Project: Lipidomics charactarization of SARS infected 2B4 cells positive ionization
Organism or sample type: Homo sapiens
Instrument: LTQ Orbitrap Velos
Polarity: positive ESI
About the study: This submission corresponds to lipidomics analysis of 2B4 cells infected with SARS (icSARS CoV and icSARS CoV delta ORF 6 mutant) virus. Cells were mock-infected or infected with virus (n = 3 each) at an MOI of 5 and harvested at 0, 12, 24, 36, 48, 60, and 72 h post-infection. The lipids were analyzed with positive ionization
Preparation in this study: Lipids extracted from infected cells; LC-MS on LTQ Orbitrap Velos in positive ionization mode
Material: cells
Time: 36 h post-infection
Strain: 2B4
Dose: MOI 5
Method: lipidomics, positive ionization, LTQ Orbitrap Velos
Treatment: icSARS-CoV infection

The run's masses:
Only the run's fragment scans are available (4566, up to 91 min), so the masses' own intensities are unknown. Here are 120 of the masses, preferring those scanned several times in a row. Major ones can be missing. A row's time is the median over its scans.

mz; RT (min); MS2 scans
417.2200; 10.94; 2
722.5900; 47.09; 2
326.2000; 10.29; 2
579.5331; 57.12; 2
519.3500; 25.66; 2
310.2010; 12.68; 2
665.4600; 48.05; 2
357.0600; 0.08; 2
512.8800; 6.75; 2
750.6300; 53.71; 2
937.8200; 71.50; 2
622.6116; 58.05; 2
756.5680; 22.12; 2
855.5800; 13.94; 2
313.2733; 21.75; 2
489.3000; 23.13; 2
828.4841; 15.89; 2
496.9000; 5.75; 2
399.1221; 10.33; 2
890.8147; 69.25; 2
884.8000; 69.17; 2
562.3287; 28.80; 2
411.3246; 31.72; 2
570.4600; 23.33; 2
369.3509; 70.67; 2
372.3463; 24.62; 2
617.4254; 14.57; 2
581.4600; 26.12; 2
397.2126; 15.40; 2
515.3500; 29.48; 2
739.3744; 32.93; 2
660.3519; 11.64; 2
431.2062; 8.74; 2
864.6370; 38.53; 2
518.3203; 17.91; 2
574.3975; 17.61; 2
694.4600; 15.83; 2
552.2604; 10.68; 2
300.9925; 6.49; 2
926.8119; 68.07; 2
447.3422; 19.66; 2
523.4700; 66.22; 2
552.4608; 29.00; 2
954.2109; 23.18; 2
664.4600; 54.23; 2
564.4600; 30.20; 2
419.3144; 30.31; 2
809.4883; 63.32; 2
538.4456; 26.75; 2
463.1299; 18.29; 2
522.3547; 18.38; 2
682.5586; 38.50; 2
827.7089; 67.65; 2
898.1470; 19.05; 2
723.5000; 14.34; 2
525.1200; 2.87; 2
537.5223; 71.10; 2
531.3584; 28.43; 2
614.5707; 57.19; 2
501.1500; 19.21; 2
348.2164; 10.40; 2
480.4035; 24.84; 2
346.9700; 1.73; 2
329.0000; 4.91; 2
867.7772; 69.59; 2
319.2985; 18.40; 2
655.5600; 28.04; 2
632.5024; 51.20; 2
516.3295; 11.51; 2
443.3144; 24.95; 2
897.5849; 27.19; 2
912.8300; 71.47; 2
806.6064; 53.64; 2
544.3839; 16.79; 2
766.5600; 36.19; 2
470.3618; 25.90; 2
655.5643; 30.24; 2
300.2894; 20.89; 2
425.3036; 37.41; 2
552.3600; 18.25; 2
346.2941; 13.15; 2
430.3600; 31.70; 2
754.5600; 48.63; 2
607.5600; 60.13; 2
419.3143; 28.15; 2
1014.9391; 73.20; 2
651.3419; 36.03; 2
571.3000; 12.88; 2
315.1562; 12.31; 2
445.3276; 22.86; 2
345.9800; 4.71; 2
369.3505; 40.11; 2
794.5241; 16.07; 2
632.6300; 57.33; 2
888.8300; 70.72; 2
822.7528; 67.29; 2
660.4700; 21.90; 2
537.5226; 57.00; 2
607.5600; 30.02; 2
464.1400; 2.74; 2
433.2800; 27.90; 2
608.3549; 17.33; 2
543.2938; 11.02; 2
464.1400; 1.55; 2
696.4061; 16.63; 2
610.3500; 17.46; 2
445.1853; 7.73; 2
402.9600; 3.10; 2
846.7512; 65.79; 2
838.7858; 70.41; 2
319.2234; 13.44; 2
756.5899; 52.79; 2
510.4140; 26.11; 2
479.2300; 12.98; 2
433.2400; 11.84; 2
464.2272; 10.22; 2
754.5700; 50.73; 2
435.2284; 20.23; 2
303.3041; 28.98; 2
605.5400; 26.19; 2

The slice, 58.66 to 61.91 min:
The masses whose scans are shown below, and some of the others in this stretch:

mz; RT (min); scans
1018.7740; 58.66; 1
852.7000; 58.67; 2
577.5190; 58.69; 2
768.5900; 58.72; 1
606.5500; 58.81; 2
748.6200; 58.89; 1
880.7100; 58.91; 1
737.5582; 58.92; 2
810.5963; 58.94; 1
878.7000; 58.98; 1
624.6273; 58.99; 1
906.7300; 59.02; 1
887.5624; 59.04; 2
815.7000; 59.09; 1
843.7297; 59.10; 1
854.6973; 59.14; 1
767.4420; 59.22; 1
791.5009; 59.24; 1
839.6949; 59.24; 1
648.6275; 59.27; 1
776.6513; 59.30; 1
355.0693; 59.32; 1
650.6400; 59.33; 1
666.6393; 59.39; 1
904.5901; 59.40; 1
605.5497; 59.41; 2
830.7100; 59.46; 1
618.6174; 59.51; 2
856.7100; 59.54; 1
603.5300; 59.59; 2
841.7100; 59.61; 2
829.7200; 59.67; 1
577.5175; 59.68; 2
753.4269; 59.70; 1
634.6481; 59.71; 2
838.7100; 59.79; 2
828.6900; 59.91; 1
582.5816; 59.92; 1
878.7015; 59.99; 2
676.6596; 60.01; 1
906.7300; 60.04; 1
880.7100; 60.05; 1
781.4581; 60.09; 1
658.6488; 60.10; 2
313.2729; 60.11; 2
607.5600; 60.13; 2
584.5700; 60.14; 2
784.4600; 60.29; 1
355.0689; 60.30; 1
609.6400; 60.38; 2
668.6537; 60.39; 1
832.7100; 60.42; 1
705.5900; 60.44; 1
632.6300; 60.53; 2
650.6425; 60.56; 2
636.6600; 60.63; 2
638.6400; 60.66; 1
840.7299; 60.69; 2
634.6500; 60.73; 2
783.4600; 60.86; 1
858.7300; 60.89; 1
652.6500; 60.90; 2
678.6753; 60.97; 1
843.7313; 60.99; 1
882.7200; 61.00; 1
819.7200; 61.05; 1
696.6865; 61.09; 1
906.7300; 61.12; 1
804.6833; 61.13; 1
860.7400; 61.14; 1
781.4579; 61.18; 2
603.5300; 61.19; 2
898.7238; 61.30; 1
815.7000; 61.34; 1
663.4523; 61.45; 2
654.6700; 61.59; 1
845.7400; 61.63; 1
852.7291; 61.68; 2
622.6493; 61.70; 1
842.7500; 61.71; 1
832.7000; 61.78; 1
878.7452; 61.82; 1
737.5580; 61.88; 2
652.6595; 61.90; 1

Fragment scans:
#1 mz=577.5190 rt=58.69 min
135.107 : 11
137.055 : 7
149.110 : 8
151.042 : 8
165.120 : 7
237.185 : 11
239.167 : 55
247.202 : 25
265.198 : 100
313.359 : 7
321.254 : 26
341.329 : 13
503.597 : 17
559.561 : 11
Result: The ion is C37H69O4+. This scan alone may not settle the call.

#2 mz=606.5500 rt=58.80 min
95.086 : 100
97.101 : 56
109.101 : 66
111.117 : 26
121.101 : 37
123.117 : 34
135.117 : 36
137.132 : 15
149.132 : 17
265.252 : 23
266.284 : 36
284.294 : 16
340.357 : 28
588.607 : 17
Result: Small ions: 135.117 C10H15+, 121.101 C9H13+, 109.101 C8H13+, 97.101 C7H13+, 95.086 C7H11+.

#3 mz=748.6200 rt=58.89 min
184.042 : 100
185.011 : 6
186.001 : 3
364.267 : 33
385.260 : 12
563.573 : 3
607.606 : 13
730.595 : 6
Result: Ion formula probably C42H87NO7P+. This scan alone may not settle the call.

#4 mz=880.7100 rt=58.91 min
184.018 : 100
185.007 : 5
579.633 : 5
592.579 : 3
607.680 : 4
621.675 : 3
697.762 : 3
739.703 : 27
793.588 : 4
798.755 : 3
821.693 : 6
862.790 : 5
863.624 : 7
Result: Ion formula probably C52H99NO7P+.

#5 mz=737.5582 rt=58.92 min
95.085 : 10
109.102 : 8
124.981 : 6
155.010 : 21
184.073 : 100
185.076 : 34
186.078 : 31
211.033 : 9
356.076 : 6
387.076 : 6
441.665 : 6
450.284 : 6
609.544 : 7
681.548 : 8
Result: Likely the lipid SM 37:5;O2 (C42H77N2O6P, [M+H]+). (p = 0.75)

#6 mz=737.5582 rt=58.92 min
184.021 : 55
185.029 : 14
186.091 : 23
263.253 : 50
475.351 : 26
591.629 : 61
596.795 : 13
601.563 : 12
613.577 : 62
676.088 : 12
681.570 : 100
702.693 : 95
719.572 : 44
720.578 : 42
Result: Ion formula probably C42H78N2O6P+. This scan alone may not settle the call. Some main peaks are unassigned, so the spectrum may be mixed.

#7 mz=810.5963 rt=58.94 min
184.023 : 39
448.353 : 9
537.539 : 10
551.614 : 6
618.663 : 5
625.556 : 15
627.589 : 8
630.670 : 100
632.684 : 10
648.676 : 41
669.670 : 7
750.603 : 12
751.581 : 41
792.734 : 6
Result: Ion formula probably C44H86NNaO8P+. Some main peaks are unassigned, so the spectrum may be mixed.

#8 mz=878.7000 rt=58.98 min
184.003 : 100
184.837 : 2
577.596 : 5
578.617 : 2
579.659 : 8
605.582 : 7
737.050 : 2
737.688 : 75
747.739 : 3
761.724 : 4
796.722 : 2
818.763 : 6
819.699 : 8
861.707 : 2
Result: Ion formula probably C52H97NO7P+.

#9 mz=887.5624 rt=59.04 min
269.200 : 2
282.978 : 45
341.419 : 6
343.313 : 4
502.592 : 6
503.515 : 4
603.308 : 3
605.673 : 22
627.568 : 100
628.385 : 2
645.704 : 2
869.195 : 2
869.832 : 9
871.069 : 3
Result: Likely formula C47H83O13P ([M+H]+, ion C47H84O13P+). This scan alone may not settle the call. (p = 0.78)

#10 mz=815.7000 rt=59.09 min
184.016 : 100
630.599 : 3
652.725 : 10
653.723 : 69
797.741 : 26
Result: Ion formula probably C47H96N2O6P+. (p = 0.55)

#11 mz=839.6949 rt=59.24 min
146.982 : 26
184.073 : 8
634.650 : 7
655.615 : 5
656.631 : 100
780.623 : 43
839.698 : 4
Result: Losses from the precursor: C3H9N to 780.623. Assigned ions: 780.623 C44H88NNaO6P+, 634.650 C42H84NO2+, 146.982 C2H5NaO4P+. Likely formula C47H97N2O6P ([M+Na]+, ion C47H97N2NaO6P+). (p = 0.76) Class: Sphingolipids.

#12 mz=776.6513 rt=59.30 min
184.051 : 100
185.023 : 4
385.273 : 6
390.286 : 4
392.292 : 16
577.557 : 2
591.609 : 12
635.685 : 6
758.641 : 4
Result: Fragments: 591.609 C40H79O2+, 392.292 C20H43NO4P+. The ion is C44H91NO7P+.

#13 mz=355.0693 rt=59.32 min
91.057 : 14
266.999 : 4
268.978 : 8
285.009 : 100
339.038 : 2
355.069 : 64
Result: Reads as siloxane background ion. (p = 0.95)

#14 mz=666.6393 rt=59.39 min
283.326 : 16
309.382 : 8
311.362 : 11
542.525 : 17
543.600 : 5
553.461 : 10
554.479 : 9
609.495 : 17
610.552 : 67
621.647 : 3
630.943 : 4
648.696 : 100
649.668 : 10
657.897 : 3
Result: Ion formula probably C42H84NO4+. Some main peaks are unassigned, so the spectrum may be mixed.

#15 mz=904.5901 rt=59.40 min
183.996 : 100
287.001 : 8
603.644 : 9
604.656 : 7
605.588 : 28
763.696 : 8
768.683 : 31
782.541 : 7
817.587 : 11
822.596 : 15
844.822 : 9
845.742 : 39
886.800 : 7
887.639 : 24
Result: Ion formula probably C47H87NO13P+. This scan alone may not settle the call.

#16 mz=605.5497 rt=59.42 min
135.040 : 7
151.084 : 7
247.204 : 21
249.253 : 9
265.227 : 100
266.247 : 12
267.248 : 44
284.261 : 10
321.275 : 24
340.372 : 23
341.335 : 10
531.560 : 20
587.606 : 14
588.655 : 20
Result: The ion is C39H73O4+. This scan alone may not settle the call. Some main peaks are unassigned, so the spectrum may be mixed.

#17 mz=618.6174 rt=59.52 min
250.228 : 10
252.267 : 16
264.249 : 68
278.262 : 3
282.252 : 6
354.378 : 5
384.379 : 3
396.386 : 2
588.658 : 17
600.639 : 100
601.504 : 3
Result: The ion is C41H80NO2+. This scan alone may not settle the call. Some main peaks are unassigned, so the spectrum may be mixed.

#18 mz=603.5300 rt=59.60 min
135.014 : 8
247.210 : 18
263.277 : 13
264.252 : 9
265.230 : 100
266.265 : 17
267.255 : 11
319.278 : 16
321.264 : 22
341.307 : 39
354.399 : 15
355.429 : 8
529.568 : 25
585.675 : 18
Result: The ion is C39H71O4+. This scan alone may not settle the call.

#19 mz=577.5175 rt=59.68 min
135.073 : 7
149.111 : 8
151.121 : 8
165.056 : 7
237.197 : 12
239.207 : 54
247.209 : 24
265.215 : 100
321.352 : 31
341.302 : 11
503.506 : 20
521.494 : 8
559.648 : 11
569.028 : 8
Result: Assigned product ions: 321.352 C23H45+, 265.215 C17H29O2+. Ion formula probably C37H69O4+. (p = 0.78)

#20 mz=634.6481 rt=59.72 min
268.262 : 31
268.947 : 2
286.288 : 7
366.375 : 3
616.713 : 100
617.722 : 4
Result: Ion formula probably C42H84NO2+. This scan alone may not settle the call. Some main peaks are unassigned, so the spectrum may be mixed.

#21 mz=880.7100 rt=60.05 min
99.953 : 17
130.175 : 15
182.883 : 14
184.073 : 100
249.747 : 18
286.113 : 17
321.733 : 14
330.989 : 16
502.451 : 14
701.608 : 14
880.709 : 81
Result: Level 3: PC O-44:4 | C52H98NO7P | [M+H]+.

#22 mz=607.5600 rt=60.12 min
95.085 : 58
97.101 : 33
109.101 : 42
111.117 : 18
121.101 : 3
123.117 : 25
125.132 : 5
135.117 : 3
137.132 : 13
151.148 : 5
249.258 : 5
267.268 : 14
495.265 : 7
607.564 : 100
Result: Small ions: 123.117 C9H15+, 111.117 C8H15+, 109.101 C8H13+, 97.101 C7H13+, 95.085 C7H11+.

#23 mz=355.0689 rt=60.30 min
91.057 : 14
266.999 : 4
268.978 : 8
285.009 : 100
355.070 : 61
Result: Reads as siloxane background ion. (p = 0.95)

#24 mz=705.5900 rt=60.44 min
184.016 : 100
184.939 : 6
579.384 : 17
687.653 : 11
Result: Tentative formulas, best first: C39H82N2O6P+ 0.09.

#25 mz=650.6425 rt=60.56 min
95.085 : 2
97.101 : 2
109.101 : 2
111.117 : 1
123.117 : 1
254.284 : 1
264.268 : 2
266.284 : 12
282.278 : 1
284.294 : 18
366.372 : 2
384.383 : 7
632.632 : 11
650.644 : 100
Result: Assigned ions: 632.632 C42H82NO2+, 384.383 C24H50NO2+, 284.294 C18H38NO+, 266.284 C18H36N+, 264.268 C18H34N+, 95.085 C7H11+. The ion is C42H84NO3+. (p = 1.00) Class: Sphingolipids.

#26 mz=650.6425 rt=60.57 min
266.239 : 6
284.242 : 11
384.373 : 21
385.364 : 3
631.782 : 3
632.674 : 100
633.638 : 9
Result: Ion formula probably C42H84NO3+. This scan alone may not settle the call.

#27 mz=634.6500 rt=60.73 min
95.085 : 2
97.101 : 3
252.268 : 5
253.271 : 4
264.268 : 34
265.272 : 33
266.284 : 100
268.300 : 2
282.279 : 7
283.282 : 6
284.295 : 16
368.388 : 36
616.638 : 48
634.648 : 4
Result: The ion is C42H84NO2+. (p = 1.00)

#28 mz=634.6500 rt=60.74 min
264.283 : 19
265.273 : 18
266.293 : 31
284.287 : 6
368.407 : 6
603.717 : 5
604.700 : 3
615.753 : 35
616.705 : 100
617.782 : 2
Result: The ion is C42H84NO2+. This scan alone may not settle the call. Some main peaks are unassigned, so the spectrum may be mixed.

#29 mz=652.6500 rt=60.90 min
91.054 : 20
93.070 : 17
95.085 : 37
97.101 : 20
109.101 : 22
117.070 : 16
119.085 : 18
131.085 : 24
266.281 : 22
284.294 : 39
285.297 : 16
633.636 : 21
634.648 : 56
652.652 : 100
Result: Small ions: 131.085 C10H11+, 109.101 C8H13+, 97.101 C7H13+, 95.085 C7H11+, 91.054 C7H7+. Possible markers: 91.054 (benzyl or tropylium).

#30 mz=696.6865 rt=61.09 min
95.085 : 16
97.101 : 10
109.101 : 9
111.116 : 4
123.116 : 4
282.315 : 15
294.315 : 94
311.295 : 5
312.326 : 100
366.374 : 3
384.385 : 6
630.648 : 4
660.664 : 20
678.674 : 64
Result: Likely formula C44H89NO4 ([M+H]+, ion C44H90NO4+). (p = 0.97) Class: Sphingolipids.

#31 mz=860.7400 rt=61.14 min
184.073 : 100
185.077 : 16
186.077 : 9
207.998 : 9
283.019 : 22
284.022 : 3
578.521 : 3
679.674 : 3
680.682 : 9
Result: [M+H]+ of PC O-42:0, C50H102NO7P (rule-based lipid annotation).

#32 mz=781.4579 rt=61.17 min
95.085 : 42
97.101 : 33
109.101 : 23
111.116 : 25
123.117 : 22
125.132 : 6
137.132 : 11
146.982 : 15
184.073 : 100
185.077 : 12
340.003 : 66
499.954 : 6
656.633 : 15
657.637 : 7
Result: Small ions: 123.117 C9H15+, 111.116 C8H15+, 109.101 C8H13+, 97.101 C7H13+, 95.085 C7H11+.

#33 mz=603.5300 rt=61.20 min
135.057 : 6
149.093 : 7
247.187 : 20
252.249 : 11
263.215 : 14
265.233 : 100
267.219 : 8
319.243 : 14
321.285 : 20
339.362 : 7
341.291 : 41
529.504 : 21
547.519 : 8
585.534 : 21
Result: The ion is C39H71O4+. This scan alone may not settle the call. Some main peaks are unassigned, so the spectrum may be mixed.

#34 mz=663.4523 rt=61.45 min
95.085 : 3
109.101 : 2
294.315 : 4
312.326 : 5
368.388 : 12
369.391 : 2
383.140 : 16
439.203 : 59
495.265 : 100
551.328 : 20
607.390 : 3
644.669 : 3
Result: Likely Tris(2,4-di-tert-butylphenyl)phosphate, CC(C)(C)c1ccc(OP(=O)(Oc2ccc(C(C)(C)C)cc2C(C)(C)C)Oc2ccc(C(C)(C)C)cc2C(C)(C)C)c(C(C)(C)C)c1 or a close isomer (C42H63O4P, [M+H]+). (p = 0.81). Class: Organic phosphoric acids and derivatives.
Ranked candidates for C42H63O4P [M+H]+:
- Tris(2,4-di-tert-butylphenyl)phosphate, CC(C)(C)c1ccc(OP(=O)(Oc2ccc(C(C)(C)C)cc2C(C)(C)C)Oc2ccc(C(C)(C)C)cc2C(C)(C)C)c(C(C)(C)C)c1, p=0.42
- tris(3,5-ditert-butylphenyl) phosphate, CC(C)(C)c1cc(OP(=O)(Oc2cc(C(C)(C)C)cc(C(C)(C)C)c2)Oc2cc(C(C)(C)C)cc(C(C)(C)C)c2)cc(C(C)(C)C)c1, p=0.03
- other, p=0.55

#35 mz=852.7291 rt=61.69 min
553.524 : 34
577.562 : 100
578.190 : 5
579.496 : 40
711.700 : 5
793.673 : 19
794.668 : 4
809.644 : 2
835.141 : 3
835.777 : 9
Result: Ion formula probably C51H98NO8+. This scan alone may not settle the call.

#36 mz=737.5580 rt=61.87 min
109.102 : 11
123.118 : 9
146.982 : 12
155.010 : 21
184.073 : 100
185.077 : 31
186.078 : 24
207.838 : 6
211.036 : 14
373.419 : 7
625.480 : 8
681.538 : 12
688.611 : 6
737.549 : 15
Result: Likely the lipid SM 37:5;O2 (C42H77N2O6P, [M+H]+). (p = 0.73)

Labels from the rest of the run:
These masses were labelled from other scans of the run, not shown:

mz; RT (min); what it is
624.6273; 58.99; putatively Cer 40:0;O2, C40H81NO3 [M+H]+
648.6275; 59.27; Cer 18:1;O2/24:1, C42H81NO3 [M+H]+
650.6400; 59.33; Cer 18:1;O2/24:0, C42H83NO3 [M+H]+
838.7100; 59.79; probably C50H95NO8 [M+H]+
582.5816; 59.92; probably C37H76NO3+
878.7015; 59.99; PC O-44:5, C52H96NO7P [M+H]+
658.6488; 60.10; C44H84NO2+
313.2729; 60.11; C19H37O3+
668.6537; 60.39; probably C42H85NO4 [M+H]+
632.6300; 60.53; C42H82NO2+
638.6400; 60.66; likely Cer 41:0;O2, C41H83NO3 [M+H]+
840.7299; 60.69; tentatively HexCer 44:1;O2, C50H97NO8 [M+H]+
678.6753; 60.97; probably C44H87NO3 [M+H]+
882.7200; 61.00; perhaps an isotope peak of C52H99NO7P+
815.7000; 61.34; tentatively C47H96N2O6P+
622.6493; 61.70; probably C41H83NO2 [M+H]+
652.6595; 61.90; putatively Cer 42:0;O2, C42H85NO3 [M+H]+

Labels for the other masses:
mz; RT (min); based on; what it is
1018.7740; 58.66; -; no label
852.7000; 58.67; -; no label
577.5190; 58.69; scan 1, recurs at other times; probably C37H69O4+ (perhaps background, or a peak's tail)
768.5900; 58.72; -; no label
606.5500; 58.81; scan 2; no label
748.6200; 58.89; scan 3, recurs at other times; tentatively C42H87NO7P+ (perhaps background, or a peak's tail)
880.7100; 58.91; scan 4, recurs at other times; tentatively C52H99NO7P+ (perhaps background, or a peak's tail)
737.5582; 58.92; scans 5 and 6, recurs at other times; likely SM 37:5;O2, C42H77N2O6P [M+H]+ (perhaps background, or a peak's tail)
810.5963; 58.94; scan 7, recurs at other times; tentatively C44H86NNaO8P+ (the spectrum may be mixed) (perhaps background, or a peak's tail)
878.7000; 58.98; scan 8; tentatively C52H97NO7P+
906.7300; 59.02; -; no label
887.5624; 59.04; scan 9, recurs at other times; probably C47H83O13P [M+H]+ (perhaps background, or a peak's tail)
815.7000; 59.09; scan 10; tentatively C47H96N2O6P+
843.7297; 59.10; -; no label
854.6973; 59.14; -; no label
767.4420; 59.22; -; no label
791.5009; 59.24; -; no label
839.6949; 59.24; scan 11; probably C47H97N2O6P [M+Na]+
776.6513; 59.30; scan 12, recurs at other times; probably C44H91NO7P+ (perhaps background, or a peak's tail)
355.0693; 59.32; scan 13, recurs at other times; probably a siloxane background ion (perhaps background, or a peak's tail)
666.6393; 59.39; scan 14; tentatively C42H84NO4+ (the spectrum may be mixed)
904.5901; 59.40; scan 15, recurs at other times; tentatively C47H87NO13P+ (perhaps background, or a peak's tail)
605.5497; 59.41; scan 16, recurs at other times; probably C39H73O4+ (the spectrum may be mixed) (perhaps background, or a peak's tail)
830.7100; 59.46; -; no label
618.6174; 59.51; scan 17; probably C41H80NO2+ (the spectrum may be mixed)
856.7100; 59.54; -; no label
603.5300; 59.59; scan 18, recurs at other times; probably C39H71O4+ (perhaps background, or a peak's tail)
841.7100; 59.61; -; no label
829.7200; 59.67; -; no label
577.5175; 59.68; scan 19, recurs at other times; tentatively C37H69O4+ (perhaps background, or a peak's tail)
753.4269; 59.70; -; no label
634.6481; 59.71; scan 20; tentatively C42H84NO2+ (the spectrum may be mixed)
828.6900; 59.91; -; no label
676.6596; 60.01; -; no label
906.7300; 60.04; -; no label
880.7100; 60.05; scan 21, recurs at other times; PC O-44:4, C52H98NO7P [M+H]+ (perhaps background, or a peak's tail)
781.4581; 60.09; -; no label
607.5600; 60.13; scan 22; no label
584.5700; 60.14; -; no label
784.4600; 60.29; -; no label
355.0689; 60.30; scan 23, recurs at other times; probably a siloxane background ion (perhaps background, or a peak's tail)
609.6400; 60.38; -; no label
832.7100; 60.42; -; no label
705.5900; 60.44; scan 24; no label
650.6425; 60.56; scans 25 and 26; C42H84NO3+
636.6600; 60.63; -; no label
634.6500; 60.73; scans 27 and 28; C42H84NO2+
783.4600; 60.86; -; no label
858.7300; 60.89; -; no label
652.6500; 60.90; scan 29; no label
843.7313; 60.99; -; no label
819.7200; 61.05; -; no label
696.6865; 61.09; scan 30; probably C44H89NO4 [M+H]+
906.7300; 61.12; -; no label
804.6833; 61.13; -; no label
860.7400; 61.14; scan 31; PC O-42:0, C50H102NO7P [M+H]+
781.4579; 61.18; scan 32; no label
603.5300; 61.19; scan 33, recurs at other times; probably C39H71O4+ (the spectrum may be mixed) (perhaps background, or a peak's tail)
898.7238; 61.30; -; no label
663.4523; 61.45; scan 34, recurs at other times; likely Tris(2,4-di-tert-butylphenyl)phosphate or an isomer, C42H63O4P [M+H]+, usually a lab contaminant (perhaps background, or a peak's tail)
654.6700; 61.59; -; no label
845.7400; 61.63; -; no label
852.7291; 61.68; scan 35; tentatively C51H98NO8+
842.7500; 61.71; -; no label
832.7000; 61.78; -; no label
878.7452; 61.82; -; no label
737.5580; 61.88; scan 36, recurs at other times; likely SM 37:5;O2, C42H77N2O6P [M+H]+ (perhaps background, or a peak's tail)